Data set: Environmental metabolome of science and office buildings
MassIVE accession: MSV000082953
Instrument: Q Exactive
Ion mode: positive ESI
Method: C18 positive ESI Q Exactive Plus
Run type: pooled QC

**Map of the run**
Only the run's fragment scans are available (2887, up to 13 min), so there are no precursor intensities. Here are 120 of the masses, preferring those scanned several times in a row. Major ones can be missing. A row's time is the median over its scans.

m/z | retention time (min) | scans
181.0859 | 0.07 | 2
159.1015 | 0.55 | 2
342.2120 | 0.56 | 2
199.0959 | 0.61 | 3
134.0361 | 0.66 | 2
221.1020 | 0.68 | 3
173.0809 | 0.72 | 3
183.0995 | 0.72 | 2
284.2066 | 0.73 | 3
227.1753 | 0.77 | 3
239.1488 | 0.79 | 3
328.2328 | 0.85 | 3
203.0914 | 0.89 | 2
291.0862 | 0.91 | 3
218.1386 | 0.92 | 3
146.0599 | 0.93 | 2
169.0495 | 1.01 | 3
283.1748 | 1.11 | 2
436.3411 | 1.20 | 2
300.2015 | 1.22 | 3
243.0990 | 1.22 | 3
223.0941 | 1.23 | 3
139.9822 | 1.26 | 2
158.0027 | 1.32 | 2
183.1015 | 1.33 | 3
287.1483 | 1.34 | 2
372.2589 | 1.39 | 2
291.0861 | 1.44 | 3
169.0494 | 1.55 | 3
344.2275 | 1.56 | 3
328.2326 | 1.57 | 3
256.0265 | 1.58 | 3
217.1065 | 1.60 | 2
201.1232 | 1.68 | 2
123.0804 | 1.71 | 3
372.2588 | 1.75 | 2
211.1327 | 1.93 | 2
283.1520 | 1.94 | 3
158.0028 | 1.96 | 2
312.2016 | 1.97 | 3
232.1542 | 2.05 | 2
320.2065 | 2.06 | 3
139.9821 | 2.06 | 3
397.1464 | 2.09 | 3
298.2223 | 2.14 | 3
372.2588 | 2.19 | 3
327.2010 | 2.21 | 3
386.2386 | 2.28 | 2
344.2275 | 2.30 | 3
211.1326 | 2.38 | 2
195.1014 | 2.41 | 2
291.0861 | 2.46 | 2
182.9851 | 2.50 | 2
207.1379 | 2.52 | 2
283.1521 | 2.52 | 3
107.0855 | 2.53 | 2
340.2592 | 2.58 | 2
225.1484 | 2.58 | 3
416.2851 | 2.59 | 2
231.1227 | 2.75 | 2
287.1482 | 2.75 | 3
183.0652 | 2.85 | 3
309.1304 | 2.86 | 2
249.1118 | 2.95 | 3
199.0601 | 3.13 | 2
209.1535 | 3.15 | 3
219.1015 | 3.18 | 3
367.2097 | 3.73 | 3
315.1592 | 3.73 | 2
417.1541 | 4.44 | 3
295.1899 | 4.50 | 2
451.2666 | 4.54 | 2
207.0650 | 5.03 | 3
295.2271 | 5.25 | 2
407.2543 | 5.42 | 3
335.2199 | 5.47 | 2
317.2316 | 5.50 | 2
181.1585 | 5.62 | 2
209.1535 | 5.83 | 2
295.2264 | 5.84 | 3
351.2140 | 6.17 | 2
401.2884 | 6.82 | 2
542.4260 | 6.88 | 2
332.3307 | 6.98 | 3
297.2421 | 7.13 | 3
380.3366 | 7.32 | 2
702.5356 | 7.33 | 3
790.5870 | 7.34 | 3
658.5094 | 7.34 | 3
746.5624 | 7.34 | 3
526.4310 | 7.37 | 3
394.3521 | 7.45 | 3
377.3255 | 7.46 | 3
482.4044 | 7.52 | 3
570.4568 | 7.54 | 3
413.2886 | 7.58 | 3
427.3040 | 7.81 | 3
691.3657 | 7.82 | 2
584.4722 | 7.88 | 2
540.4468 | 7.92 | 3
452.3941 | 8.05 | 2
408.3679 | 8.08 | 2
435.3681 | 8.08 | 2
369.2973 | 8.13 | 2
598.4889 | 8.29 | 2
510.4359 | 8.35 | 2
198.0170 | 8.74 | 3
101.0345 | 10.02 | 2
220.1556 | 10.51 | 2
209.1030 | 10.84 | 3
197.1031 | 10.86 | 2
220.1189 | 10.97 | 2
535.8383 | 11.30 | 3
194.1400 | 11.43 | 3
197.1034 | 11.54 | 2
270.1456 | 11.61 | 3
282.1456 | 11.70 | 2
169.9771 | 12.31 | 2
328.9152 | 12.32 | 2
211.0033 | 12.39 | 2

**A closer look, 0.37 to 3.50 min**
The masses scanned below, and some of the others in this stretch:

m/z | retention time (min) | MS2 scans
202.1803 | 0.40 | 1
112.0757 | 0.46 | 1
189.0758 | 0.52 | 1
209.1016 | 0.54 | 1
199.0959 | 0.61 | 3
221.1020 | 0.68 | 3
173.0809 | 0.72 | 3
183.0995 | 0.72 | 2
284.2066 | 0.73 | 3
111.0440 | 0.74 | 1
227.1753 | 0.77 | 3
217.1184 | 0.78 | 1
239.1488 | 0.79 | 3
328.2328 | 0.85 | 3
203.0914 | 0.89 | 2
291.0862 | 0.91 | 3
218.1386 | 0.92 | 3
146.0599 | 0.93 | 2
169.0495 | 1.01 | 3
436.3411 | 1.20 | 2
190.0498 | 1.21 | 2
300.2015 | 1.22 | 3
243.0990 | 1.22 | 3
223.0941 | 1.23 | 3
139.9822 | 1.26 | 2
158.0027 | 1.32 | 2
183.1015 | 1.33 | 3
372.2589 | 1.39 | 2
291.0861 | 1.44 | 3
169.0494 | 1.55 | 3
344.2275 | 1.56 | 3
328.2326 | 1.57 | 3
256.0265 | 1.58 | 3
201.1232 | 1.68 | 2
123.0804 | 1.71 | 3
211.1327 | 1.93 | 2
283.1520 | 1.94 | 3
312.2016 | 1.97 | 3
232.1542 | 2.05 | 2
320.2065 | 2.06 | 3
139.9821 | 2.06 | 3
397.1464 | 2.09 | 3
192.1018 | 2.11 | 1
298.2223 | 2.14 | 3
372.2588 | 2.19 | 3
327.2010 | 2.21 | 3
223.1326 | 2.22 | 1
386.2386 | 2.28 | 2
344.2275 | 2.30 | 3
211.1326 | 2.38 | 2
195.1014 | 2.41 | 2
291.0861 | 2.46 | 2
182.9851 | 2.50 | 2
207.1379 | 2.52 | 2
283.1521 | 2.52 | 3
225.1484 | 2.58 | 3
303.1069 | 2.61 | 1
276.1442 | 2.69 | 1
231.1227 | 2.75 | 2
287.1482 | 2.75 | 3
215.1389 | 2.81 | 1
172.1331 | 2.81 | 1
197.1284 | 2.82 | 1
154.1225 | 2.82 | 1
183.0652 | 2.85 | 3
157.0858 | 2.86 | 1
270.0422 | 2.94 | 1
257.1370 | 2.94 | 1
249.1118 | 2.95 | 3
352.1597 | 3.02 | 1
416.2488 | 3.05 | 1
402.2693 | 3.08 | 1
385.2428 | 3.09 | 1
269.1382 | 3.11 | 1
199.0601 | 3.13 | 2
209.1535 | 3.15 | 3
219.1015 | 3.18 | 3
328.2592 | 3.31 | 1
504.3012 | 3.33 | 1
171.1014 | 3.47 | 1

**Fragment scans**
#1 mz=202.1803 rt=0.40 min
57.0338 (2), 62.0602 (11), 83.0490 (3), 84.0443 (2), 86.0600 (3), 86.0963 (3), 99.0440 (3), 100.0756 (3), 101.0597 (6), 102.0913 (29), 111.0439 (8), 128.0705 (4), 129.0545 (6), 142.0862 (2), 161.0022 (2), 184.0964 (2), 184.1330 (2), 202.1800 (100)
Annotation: The ion is C11H24NO2+.
Ranked candidates for C11H23NO2 [M+H]+:
  4-Hydroxy-1-(2-hydroxyethyl)-2,2,6,6-tetramethylpiperidine, CC1(C)CC(O)CC(C)(C)N1CCO 12%
  not listed 88%
Fragment ions:
  202.1800: precursor
  102.0913: C5H12NO+
  101.0597: C5H9O2+
  100.0756: C5H10NO+
  99.0440: C5H7O2+
  86.0963: C5H12N+
  86.0600: C4H8NO+
  84.0443: C4H6NO+
  83.0490: C5H7O+
  62.0602: C2H8NO+
  57.0338: C3H5O+

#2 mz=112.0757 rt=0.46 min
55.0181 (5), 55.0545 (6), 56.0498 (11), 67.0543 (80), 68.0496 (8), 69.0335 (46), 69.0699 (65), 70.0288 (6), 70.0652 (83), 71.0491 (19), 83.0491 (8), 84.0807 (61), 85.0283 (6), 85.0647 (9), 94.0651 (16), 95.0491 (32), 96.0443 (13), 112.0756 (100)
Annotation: The ion is C6H10NO+.
Fragment ions:
  112.0756: precursor
  96.0443: C5H6NO+ (loss of CH4)
  95.0491: C6H7O+ (loss of NH3)
  94.0651: C6H8N+ (loss of H2O)
  85.0647: C5H9O+ (loss of HCN)
  84.0807: C5H10N+ (loss of CO)
  83.0491: C5H7O+ (loss of CH3N)
  71.0491: C4H7O+ (loss of C2H3N)
  70.0652: C4H8N+ (loss of C2H2O)
  70.0288: C3H4NO+ (loss of C3H6)
  69.0699: C5H9+ (loss of HNCO)
  69.0335: C4H5O+ (loss of C2H5N)
  68.0496: C4H6N+ (loss of C2H4O)
  67.0543: C5H7+ (loss of CH3NO)
  56.0498: C3H6N+ (loss of C3H4O)
  55.0545: C4H7+ (loss of C2H3NO)
  55.0181: C3H3O+ (loss of C3H7N)

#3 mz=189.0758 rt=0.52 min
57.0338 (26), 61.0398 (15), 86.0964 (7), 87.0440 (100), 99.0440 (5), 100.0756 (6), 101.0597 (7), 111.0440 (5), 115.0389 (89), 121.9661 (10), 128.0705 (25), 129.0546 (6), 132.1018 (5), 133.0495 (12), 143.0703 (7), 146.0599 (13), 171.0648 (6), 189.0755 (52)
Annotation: The ion is C8H13O5+.
Fragment ions:
  189.0755: precursor
  171.0648: C8H11O4+ (loss of H2O)
  143.0703: C7H11O3+ (loss of CH2O2)
  133.0495: C5H9O4+ (loss of C3H4O)
  129.0546: C6H9O3+ (loss of C2H4O2)
  115.0389: C5H7O3+ (loss of C3H6O2)
  111.0440: C6H7O2+ (loss of C2H6O3)
  101.0597: C5H9O2+ (loss of C3H4O3)
  99.0440: C5H7O2+ (loss of C3H6O3)
  87.0440: C4H7O2+
  57.0338: C3H5O+

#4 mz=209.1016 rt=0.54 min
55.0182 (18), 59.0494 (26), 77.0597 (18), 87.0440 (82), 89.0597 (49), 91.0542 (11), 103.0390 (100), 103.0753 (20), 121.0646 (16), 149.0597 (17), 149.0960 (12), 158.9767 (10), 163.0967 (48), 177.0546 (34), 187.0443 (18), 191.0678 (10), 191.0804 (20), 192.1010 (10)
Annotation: The ion is C8H17O6+.
Fragment ions:
  163.0967: C7H15O4+ (loss of CH2O2)
  103.0753: C5H11O2+
  103.0390: C4H7O3+
  91.0542: C7H7+
  89.0597: C4H9O2+
  87.0440: C4H7O2+
  77.0597: C3H9O2+
  59.0494: C3H7O+
  55.0182: C3H3O+

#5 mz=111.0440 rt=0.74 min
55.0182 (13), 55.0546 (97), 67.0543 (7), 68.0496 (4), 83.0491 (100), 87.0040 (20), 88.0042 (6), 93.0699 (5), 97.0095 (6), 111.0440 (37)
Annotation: The ion is C6H7O2+. May be an in-source fragment.
Fragment ions:
  111.0440: precursor
  83.0491: C5H7O+ (loss of CO)
  67.0543: C5H7+ (loss of CO2)
  55.0546: C4H7+ (loss of C2O2)
  55.0182: C3H3O+ (loss of C3H4O)

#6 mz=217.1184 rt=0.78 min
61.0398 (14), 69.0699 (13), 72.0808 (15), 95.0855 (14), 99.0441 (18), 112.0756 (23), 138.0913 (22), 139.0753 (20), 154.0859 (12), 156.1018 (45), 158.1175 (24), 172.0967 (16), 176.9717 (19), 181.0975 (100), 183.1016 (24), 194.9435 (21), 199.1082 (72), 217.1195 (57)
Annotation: Ion C9H17N2O4+, likely [M+H]+ of C9H16N2O4; structure open.
Fragment ions:
  217.1195: precursor
  199.1082: C9H15N2O3+ (loss of H2O)
  181.0975: C9H13N2O2+ (loss of 2 H2O)
  172.0967: C8H14NO3+ (loss of CH3NO)
  158.1175: C8H16NO2+ (loss of CHNO2)
  156.1018: C8H14NO2+ (loss of CH3NO2)
  154.0859: C8H12NO2+ (loss of CH5NO2)
  139.0753: C8H11O2+ (loss of CH6N2O2)
  138.0913: C8H12NO+ (loss of CH5NO3)
  112.0756: C6H10NO+
  99.0441: C5H7O2+
  95.0855: C7H11+
  72.0808: C4H10N+
  69.0699: C5H9+

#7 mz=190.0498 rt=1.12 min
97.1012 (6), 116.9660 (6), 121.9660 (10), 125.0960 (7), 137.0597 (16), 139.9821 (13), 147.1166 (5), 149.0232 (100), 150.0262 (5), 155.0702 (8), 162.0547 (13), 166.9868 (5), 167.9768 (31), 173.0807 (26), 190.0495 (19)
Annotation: The ion is C10H8NO3+. This ion alone may not settle the call.
Fragment ions:
  190.0495: precursor
  162.0547: C9H8NO2+ (loss of CO)
  149.0232: C8H5O3+ (loss of C2H3N)

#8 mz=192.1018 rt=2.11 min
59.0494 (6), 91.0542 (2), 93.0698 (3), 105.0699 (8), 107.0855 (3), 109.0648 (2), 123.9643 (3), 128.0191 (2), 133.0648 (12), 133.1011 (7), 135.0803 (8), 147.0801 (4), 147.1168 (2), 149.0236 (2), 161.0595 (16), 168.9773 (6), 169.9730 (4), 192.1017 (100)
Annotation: The ion is C11H14NO2+.
Fragment ions:
  192.1017: precursor
  161.0595: C10H9O2+ (loss of CH5N)
  147.0801: C10H11O+ (loss of CH3NO)
  135.0803: C9H11O+ (loss of C2H3NO)
  133.1011: C10H13+ (loss of CHNO2)
  133.0648: C9H9O+ (loss of C2H5NO)
  109.0648: C7H9O+ (loss of C4H5NO)
  107.0855: C8H11+ (loss of C3H3NO2)
  105.0699: C8H9+ (loss of C3H5NO2)
  93.0698: C7H9+ (loss of C4H5NO2)
  91.0542: C7H7+
  59.0494: C3H7O+

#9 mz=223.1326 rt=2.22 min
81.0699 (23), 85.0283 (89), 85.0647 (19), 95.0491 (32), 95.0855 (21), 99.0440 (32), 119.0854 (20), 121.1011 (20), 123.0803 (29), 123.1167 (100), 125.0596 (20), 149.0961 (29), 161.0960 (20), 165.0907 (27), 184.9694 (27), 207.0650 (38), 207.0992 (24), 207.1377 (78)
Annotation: The ion is C13H19O3+.
Fragment ions:
  165.0907: C10H13O2+ (loss of C3H6O)
  161.0960: C11H13O+ (loss of C2H6O2)
  149.0961: C10H13O+ (loss of C3H6O2)
  125.0596: C7H9O2+ (loss of C6H10O)
  123.1167: C9H15+
  123.0803: C8H11O+
  121.1011: C9H13+
  119.0854: C9H11+
  99.0440: C5H7O2+
  95.0855: C7H11+
  95.0491: C6H7O+
  85.0647: C5H9O+
  85.0283: C4H5O2+
  81.0699: C6H9+

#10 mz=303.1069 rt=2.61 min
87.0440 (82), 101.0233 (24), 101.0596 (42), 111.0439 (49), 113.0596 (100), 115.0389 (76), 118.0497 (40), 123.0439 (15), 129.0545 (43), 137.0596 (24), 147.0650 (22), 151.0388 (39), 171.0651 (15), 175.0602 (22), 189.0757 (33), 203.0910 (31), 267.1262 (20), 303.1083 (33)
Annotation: The ion is C13H19O8+.
Fragment ions:
  303.1083: precursor
  203.0910: C9H15O5+
  189.0757: C8H13O5+
  175.0602: C7H11O5+
  171.0651: C8H11O4+
  151.0388: C8H7O3+
  147.0650: C6H11O4+
  137.0596: C8H9O2+
  129.0545: C6H9O3+
  123.0439: C7H7O2+
  115.0389: C5H7O3+
  113.0596: C6H9O2+
  111.0439: C6H7O2+
  101.0596: C5H9O2+
  101.0233: C4H5O3+
  87.0440: C4H7O2+

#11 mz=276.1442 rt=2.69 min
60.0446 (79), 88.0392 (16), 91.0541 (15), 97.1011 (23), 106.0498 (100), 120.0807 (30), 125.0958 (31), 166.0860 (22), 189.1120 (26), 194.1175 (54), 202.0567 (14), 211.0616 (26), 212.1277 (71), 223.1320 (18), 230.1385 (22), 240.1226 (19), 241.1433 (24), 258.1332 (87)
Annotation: Ion C12H22NO6+, likely [M+H]+ of C12H21NO6; structure open.
Ranked candidates for C12H21NO6 [M+H]+:
  O=C(O)CCCCCCCC(=O)NC(CO)C(=O)O (in silico) 19%
  not listed 81%
Fragment ions:
  258.1332: C12H20NO5+ (loss of H2O)
  240.1226: C12H18NO4+ (loss of 2 H2O)
  230.1385: C11H20NO4+ (loss of CH2O2)
  212.1277: C11H18NO3+ (loss of CH2O2 + H2O)
  194.1175: C11H16NO2+
  189.1120: C9H17O4+ (loss of C3H5NO2)
  166.0860: C9H12NO2+
  125.0958: C8H13O+
  120.0807: C8H10N+
  106.0498: C3H8NO3+
  97.1011: C7H13+
  91.0541: C7H7+
  88.0392: C3H6NO2+
  60.0446: C2H6NO+

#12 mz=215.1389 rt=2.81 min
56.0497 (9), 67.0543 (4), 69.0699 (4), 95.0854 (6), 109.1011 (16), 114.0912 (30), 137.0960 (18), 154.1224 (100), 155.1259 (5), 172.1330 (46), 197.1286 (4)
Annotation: [M+H]+ of C10H18N2O3, probably Dethiobiotin, CC1NC(=O)NC1CCCCCC(=O)O.
Ranked candidates for C10H18N2O3 [M+H]+:
  Dethiobiotin, CC1NC(=O)NC1CCCCCC(=O)O 78%
  not listed 22%
Fragment ions:
  197.1286: C10H17N2O2+ (loss of H2O)
  172.1330: C9H18NO2+ (loss of HNCO)
  154.1224: C9H16NO+ (loss of CH3NO2)
  137.0960: C9H13O+ (loss of CH6N2O2)
  114.0912: C6H12NO+
  109.1011: C8H13+
  95.0854: C7H11+
  69.0699: C5H9+
  67.0543: C5H7+
  56.0497: C3H6N+

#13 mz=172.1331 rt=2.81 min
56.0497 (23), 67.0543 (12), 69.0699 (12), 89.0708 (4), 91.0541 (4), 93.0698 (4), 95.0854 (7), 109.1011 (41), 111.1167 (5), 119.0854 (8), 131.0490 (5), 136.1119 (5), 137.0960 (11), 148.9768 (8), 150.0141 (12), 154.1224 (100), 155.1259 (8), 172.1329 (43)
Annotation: The ion is C9H18NO2+.
Fragment ions:
  172.1329: precursor
  154.1224: C9H16NO+ (loss of H2O)
  137.0960: C9H13O+ (loss of H2O + NH3)
  136.1119: C9H14N+ (loss of 2 H2O)
  119.0854: C9H11+ (loss of 2 H2O + NH3)
  111.1167: C8H15+ (loss of CH3NO2)
  109.1011: C8H13+ (loss of CH5NO2)
  95.0854: C7H11+ (loss of C2H7NO2)
  93.0698: C7H9+
  91.0541: C7H7+
  69.0699: C5H9+
  67.0543: C5H7+
  56.0497: C3H6N+

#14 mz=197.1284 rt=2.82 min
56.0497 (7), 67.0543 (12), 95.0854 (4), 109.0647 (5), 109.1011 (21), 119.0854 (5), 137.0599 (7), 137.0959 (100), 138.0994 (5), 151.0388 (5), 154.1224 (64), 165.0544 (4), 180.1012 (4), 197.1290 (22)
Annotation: Appears at about the same time as scan 12, and the two masses fit one molecule, C10H18N2O3, as [M+H]+ there and [M+H-H2O]+ here. The ion is then C10H17N2O2+.
Fragment ions:
  197.1290: precursor
  180.1012: C10H14NO2+ (loss of NH3)
  154.1224: C9H16NO+ (loss of HNCO)
  137.0959: C9H13O+ (loss of CH4N2O)
  137.0599: C8H9O2+ (loss of C2H8N2)
  119.0854: C9H11+ (loss of CH6N2O2)
  109.1011: C8H13+ (loss of C2H4N2O2)
  109.0647: C7H9O+ (loss of C3H8N2O)
  95.0854: C7H11+
  67.0543: C5H7+
  56.0497: C3H6N+

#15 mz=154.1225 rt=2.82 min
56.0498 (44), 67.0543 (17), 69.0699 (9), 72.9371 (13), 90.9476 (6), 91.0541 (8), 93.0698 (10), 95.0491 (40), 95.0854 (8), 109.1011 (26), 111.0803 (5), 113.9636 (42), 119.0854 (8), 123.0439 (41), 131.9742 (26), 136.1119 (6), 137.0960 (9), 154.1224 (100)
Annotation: The ion is C9H16NO+.
Fragment ions:
  154.1224: precursor
  137.0960: C9H13O+ (loss of NH3)
  136.1119: C9H14N+ (loss of H2O)
  119.0854: C9H11+ (loss of H2O + NH3)
  111.0803: C7H11O+ (loss of C2H5N)
  109.1011: C8H13+ (loss of CH3NO)
  95.0854: C7H11+ (loss of C2H5NO)
  95.0491: C6H7O+ (loss of C3H9N)
  93.0698: C7H9+ (loss of C2H7NO)
  91.0541: C7H7+
  69.0699: C5H9+ (loss of C4H7NO)
  67.0543: C5H7+ (loss of C4H9NO)
  56.0498: C3H6N+ (loss of C6H10O)

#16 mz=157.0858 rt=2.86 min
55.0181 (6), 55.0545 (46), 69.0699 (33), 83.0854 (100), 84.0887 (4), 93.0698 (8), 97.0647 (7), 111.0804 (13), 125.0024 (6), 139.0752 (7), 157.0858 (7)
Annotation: The ion is C8H13O3+. May be an in-source fragment.
Fragment ions:
  157.0858: precursor
  139.0752: C8H11O2+ (loss of H2O)
  111.0804: C7H11O+ (loss of CH2O2)
  97.0647: C6H9O+ (loss of C2H4O2)
  93.0698: C7H9+ (loss of CH2O2 + H2O)
  83.0854: C6H11+ (loss of C2H2O3)
  69.0699: C5H9+ (loss of C3H4O3)
  55.0545: C4H7+
  55.0181: C3H3O+

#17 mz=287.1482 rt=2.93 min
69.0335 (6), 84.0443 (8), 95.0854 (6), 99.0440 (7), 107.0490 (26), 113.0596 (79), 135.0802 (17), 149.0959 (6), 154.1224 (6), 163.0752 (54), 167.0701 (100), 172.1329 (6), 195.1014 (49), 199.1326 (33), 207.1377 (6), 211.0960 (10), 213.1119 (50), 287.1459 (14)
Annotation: Best ion formula, uncertain: C14H23O6+.
Ranked candidates for C14H22O6 [M+H]+:
  C=C(C)C(=O)OCCOCCOCCOC(=O)C(=C)C 11%
  not listed 89%
Fragment ions:
  287.1459: precursor
  213.1119: C11H17O4+ (loss of C3H6O2)
  211.0960: C11H15O4+ (loss of C3H8O2)
  207.1377: C13H19O2+ (loss of CH4O4)
  199.1326: C11H19O3+ (loss of C3H4O3)
  195.1014: C11H15O3+ (loss of C3H8O3)
  167.0701: C9H11O3+
  149.0959: C10H13O+
  135.0802: C9H11O+
  113.0596: C6H9O2+
  107.0490: C7H7O+
  99.0440: C5H7O2+
  95.0854: C7H11+
  69.0335: C4H5O+

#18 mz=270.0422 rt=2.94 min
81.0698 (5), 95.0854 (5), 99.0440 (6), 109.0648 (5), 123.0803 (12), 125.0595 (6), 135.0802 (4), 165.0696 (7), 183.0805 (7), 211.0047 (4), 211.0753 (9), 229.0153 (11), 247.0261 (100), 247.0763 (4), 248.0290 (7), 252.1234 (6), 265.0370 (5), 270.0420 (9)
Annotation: Small ions: 125.0595 C7H9O2+, 123.0803 C8H11O+, 99.0440 C5H7O2+, 95.0854 C7H11+. No confident formula. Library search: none.

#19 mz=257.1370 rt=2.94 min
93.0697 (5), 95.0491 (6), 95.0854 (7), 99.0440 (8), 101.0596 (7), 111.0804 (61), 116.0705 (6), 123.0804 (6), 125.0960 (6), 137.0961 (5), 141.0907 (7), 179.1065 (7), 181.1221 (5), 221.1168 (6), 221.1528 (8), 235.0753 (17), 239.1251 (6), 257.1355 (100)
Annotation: Mass differences fit 2 H2O to 221.1168, C6H10O4 to 111.0804, C6H10O5 to 95.0854. Small ions: 141.0907 C8H13O2+, 137.0961 C9H13O+, 125.0960 C8H13O+, 123.0804 C8H11O+, 111.0804 C7H11O+, 101.0596 C5H9O2+, 99.0440 C5H7O2+, 95.0854 C7H11+, 95.0491 C6H7O+, 93.0697 C7H9+. No confident formula. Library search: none.

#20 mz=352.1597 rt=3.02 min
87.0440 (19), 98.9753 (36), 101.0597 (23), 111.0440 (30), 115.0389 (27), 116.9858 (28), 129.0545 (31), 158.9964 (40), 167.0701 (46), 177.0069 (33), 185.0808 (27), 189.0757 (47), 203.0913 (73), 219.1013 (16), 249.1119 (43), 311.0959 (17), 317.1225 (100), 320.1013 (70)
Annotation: Ion C14H26NO9+, likely [M+NH4]+ of C14H22O9; structure open. Likely class: Glycerolipids.
Fragment ions:
  317.1225: C14H21O8+ (loss of H2O + NH3)
  219.1013: C13H15O3+
  203.0913: C9H15O5+
  189.0757: C8H13O5+
  185.0808: C9H13O4+
  167.0701: C9H11O3+
  129.0545: C6H9O3+
  115.0389: C5H7O3+
  111.0440: C6H7O2+
  101.0597: C5H9O2+
  87.0440: C4H7O2+

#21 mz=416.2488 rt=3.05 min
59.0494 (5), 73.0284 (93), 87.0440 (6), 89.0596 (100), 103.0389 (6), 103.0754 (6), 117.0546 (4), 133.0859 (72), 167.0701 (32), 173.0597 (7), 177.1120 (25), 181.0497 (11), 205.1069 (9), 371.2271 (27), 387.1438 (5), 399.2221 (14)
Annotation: Ion C17H38NO10+, likely [M+NH4]+ of C17H34O10; structure open.
Ranked candidates for C17H34O10 [M+NH4]+:
  O=COCCOCCOCCOCCOCCOCCOCCOCCO (in silico) 13%
  O=C(O)CCOCCOCCOCCOCCOCCOCCOCCO 6%
  COC(=O)COCCOCCOCCOCCOCCOCCOCCO 3%
  not listed 78%
Fragment ions:
  399.2221: C17H35O10+ (loss of NH3)
  371.2271: C16H35O9+ (loss of CH3NO)
  205.1069: C9H17O5+
  181.0497: C9H9O4+
  177.1120: C8H17O4+
  173.0597: C11H9O2+
  167.0701: C9H11O3+
  133.0859: C6H13O3+
  117.0546: C5H9O3+
  103.0754: C5H11O2+
  103.0389: C4H7O3+
  89.0596: C4H9O2+
  87.0440: C4H7O2+
  73.0284: C3H5O2+
  59.0494: C3H7O+

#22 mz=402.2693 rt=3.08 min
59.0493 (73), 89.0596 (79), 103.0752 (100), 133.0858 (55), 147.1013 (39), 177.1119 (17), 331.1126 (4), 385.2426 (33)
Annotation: [M+NH4]+ of C17H36O9, probably COCCOCCOCCOCCOCCOCCOCCOCCO. Likely class: Organooxygen compounds.
Ranked candidates for C17H36O9 [M+NH4]+:
  COCCOCCOCCOCCOCCOCCOCCOCCO 75%
  not listed 25%
Fragment ions:
  385.2426: C17H37O9+ (loss of NH3)
  177.1119: C8H17O4+
  147.1013: C7H15O3+ (*CCOCCOCCOC)
  133.0858: C6H13O3+
  103.0752: C5H11O2+ (*CCOCCOC)
  89.0596: C4H9O2+
  59.0493: C3H7O+

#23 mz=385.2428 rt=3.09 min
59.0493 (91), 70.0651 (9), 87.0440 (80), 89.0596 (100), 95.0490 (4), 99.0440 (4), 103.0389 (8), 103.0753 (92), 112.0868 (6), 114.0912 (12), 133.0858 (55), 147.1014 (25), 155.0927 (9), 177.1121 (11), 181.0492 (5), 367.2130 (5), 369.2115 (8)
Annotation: Elutes with scan 22, and together they fit one molecule, C17H36O9, as [M+NH4]+ there and [M+H]+ here. The ion is then C17H37O9+.
Ranked candidates for C17H36O9 [M+H]+:
  COCCOCCOCCOCCOCCOCCOCCOCCO 49%
  not listed 51%
Fragment ions:
  369.2115: C16H33O9+ (loss of CH4)
  181.0492: C9H9O4+
  177.1121: C8H17O4+
  147.1014: C7H15O3+
  133.0858: C6H13O3+
  103.0753: C5H11O2+
  103.0389: C4H7O3+
  99.0440: C5H7O2+
  95.0490: C6H7O+
  89.0596: C4H9O2+
  87.0440: C4H7O2+
  59.0493: C3H7O+

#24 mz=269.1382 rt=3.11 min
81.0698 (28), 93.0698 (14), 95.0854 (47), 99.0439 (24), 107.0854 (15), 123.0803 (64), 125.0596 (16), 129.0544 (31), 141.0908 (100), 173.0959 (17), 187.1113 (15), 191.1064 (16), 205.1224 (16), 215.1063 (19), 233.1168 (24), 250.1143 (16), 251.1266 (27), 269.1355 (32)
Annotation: The ion is C14H21O5+.
Fragment ions:
  269.1355: precursor
  251.1266: C14H19O4+ (loss of H2O)
  233.1168: C14H17O3+ (loss of 2 H2O)
  215.1063: C14H15O2+ (loss of 3 H2O)
  205.1224: C13H17O2+ (loss of CH2O2 + H2O)
  191.1064: C12H15O2+ (loss of C2H6O3)
  187.1113: C13H15O+
  173.0959: C12H13O+
  141.0908: C8H13O2+
  129.0544: C6H9O3+
  125.0596: C7H9O2+
  123.0803: C8H11O+
  107.0854: C8H11+
  99.0439: C5H7O2+
  95.0854: C7H11+
  93.0698: C7H9+
  81.0698: C6H9+

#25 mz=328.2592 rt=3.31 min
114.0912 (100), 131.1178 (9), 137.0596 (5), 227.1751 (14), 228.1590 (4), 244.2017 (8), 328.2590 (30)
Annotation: Ion C17H34N3O3+, likely [M+H]+ of C17H33N3O3; structure open. Likely class: Fatty Acyls.
Ranked candidates for C17H33N3O3 [M+H]+:
  CCCCC(=O)NCCCCCC(=O)NCCCCCC(N)=O (in silico) 15%
  not listed 85%
Fragment ions:
  328.2590: precursor
  244.2017: C12H26N3O2+ (loss of C5H8O)
  228.1590: C12H22NO3+
  227.1751: C12H23N2O2+
  137.0596: C8H9O2+
  131.1178: C6H15N2O+
  114.0912: C6H12NO+

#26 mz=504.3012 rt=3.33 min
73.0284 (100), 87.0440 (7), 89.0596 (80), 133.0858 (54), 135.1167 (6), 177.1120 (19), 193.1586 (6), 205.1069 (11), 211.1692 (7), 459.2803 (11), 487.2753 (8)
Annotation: Ion C21H46NO12+, likely [M+NH4]+ of C21H42O12; structure open. Likely class: Carboxylic acids and derivatives.
Fragment ions:
  487.2753: C21H43O12+ (loss of NH3)
  459.2803: C20H43O11+ (loss of CH3NO)
  211.1692: C13H23O2+
  205.1069: C9H17O5+
  193.1586: C13H21O+
  177.1120: C8H17O4+
  135.1167: C10H15+
  133.0858: C6H13O3+
  89.0596: C4H9O2+
  87.0440: C4H7O2+
  73.0284: C3H5O2+

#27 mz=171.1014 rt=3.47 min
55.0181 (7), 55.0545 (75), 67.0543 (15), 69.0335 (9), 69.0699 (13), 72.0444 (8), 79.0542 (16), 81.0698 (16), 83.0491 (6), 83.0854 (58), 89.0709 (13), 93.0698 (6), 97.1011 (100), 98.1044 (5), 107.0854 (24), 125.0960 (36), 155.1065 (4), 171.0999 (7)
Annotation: The ion is C9H15O3+. Likely class: Lactones.
Fragment ions:
  171.0999: precursor
  125.0960: C8H13O+ (loss of CH2O2)
  107.0854: C8H11+ (loss of CH2O2 + H2O)
  97.1011: C7H13+ (loss of C2H2O3)
  93.0698: C7H9+ (loss of C2H6O3)
  83.0854: C6H11+ (loss of C3H4O3)
  83.0491: C5H7O+ (loss of C4H8O2)
  81.0698: C6H9+ (loss of C3H6O3)
  79.0542: C6H7+ (loss of C3H8O3)
  69.0699: C5H9+
  69.0335: C4H5O+
  67.0543: C5H7+
  55.0545: C4H7+
  55.0181: C3H3O+

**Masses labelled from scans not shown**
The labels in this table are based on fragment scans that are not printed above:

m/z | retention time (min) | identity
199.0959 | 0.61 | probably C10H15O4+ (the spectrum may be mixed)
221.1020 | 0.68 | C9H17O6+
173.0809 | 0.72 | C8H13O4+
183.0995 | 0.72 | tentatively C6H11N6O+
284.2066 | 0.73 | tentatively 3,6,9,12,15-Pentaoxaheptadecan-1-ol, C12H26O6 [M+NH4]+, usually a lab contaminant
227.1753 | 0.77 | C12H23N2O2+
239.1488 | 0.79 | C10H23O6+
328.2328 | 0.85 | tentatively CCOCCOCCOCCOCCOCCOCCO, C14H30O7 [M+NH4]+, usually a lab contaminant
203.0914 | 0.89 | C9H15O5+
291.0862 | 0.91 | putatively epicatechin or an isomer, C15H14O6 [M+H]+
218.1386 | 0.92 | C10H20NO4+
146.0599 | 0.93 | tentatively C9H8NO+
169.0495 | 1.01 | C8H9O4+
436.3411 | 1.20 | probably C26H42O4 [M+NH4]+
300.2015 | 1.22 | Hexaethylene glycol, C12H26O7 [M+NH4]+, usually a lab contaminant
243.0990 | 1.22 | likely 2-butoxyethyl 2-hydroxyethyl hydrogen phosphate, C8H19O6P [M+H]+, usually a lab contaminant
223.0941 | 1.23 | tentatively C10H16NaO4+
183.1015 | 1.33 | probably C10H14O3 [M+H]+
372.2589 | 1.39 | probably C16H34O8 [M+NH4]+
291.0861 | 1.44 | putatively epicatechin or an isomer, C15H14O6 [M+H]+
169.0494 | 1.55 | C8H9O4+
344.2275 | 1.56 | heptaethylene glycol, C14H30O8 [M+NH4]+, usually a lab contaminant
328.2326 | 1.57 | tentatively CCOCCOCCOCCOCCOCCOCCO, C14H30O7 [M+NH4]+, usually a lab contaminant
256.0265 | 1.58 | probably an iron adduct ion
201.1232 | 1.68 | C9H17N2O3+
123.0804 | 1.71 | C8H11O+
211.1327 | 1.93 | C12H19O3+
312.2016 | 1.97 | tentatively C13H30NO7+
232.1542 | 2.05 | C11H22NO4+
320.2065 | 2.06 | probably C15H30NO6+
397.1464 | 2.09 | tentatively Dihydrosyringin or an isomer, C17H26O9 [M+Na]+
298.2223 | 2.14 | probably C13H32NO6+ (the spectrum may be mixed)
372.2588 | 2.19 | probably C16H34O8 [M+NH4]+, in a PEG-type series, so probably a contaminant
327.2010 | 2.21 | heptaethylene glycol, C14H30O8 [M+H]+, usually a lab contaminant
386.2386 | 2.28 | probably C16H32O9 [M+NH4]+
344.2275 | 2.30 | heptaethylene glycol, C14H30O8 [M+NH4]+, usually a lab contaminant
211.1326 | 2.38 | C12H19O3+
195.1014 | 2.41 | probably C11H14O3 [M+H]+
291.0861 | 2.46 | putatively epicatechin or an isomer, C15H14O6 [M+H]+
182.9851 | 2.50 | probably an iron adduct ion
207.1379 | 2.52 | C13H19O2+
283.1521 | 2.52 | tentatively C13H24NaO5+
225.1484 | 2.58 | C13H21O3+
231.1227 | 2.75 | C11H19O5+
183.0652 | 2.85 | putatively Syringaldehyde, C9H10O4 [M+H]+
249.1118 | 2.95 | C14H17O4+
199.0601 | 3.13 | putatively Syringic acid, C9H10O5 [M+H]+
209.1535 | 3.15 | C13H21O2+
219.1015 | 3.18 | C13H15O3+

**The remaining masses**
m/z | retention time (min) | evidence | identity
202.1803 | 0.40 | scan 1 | C11H24NO2+
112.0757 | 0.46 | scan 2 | C6H10NO+
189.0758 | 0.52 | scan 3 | C8H13O5+
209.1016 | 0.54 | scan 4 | C8H17O6+
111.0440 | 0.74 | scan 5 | C6H7O2+
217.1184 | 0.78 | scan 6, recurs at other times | probably C9H16N2O4 [M+H]+ (perhaps background, or a peak's tail)
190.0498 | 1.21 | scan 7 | probably C10H8NO3+
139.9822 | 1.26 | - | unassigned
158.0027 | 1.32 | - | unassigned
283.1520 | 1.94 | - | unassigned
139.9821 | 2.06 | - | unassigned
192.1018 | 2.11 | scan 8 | C11H14NO2+
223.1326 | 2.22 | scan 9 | C13H19O3+
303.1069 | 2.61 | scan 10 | C13H19O8+
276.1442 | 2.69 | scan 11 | probably C12H21NO6 [M+H]+
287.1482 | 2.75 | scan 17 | tentatively C14H23O6+
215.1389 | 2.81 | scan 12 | likely Dethiobiotin, C10H18N2O3 [M+H]+
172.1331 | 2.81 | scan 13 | C9H18NO2+
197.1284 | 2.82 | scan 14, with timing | probably [M+H-H2O]+ of the molecule that gives 215.1389 (likely Dethiobiotin)
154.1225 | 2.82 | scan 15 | C9H16NO+
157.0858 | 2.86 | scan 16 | C8H13O3+
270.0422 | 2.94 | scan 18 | unassigned
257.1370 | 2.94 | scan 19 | unassigned
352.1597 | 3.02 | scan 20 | probably C14H22O9 [M+NH4]+
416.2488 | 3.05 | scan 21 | probably C17H34O10 [M+NH4]+, in a PEG-type series, so probably a contaminant
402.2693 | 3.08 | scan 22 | likely COCCOCCOCCOCCOCCOCCOCCOCCO, C17H36O9 [M+NH4]+, usually a lab contaminant
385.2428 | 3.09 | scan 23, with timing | probably [M+H]+ of the molecule that gives 402.2693 (likely COCCOCCOCCOCCOCCOCCOCCOCCO), usually a lab contaminant
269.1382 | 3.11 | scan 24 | C14H21O5+
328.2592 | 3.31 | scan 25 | probably C17H33N3O3 [M+H]+
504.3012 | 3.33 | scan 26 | probably C21H42O12 [M+NH4]+, in a PEG-type series, so probably a contaminant
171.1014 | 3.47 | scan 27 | C9H15O3+

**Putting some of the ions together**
- At 2.81 min, 2 masses probably come from one molecule, likely Dethiobiotin (C10H18N2O3): 215.1389 [M+H]+ and 197.1284 [M+H-H2O]+.
- At 3.08 min, 2 masses probably come from one molecule, likely COCCOCCOCCOCCOCCOCCOCCOCCO (C17H36O9), usually a lab contaminant: 402.2693 [M+NH4]+ and 385.2428 [M+H]+.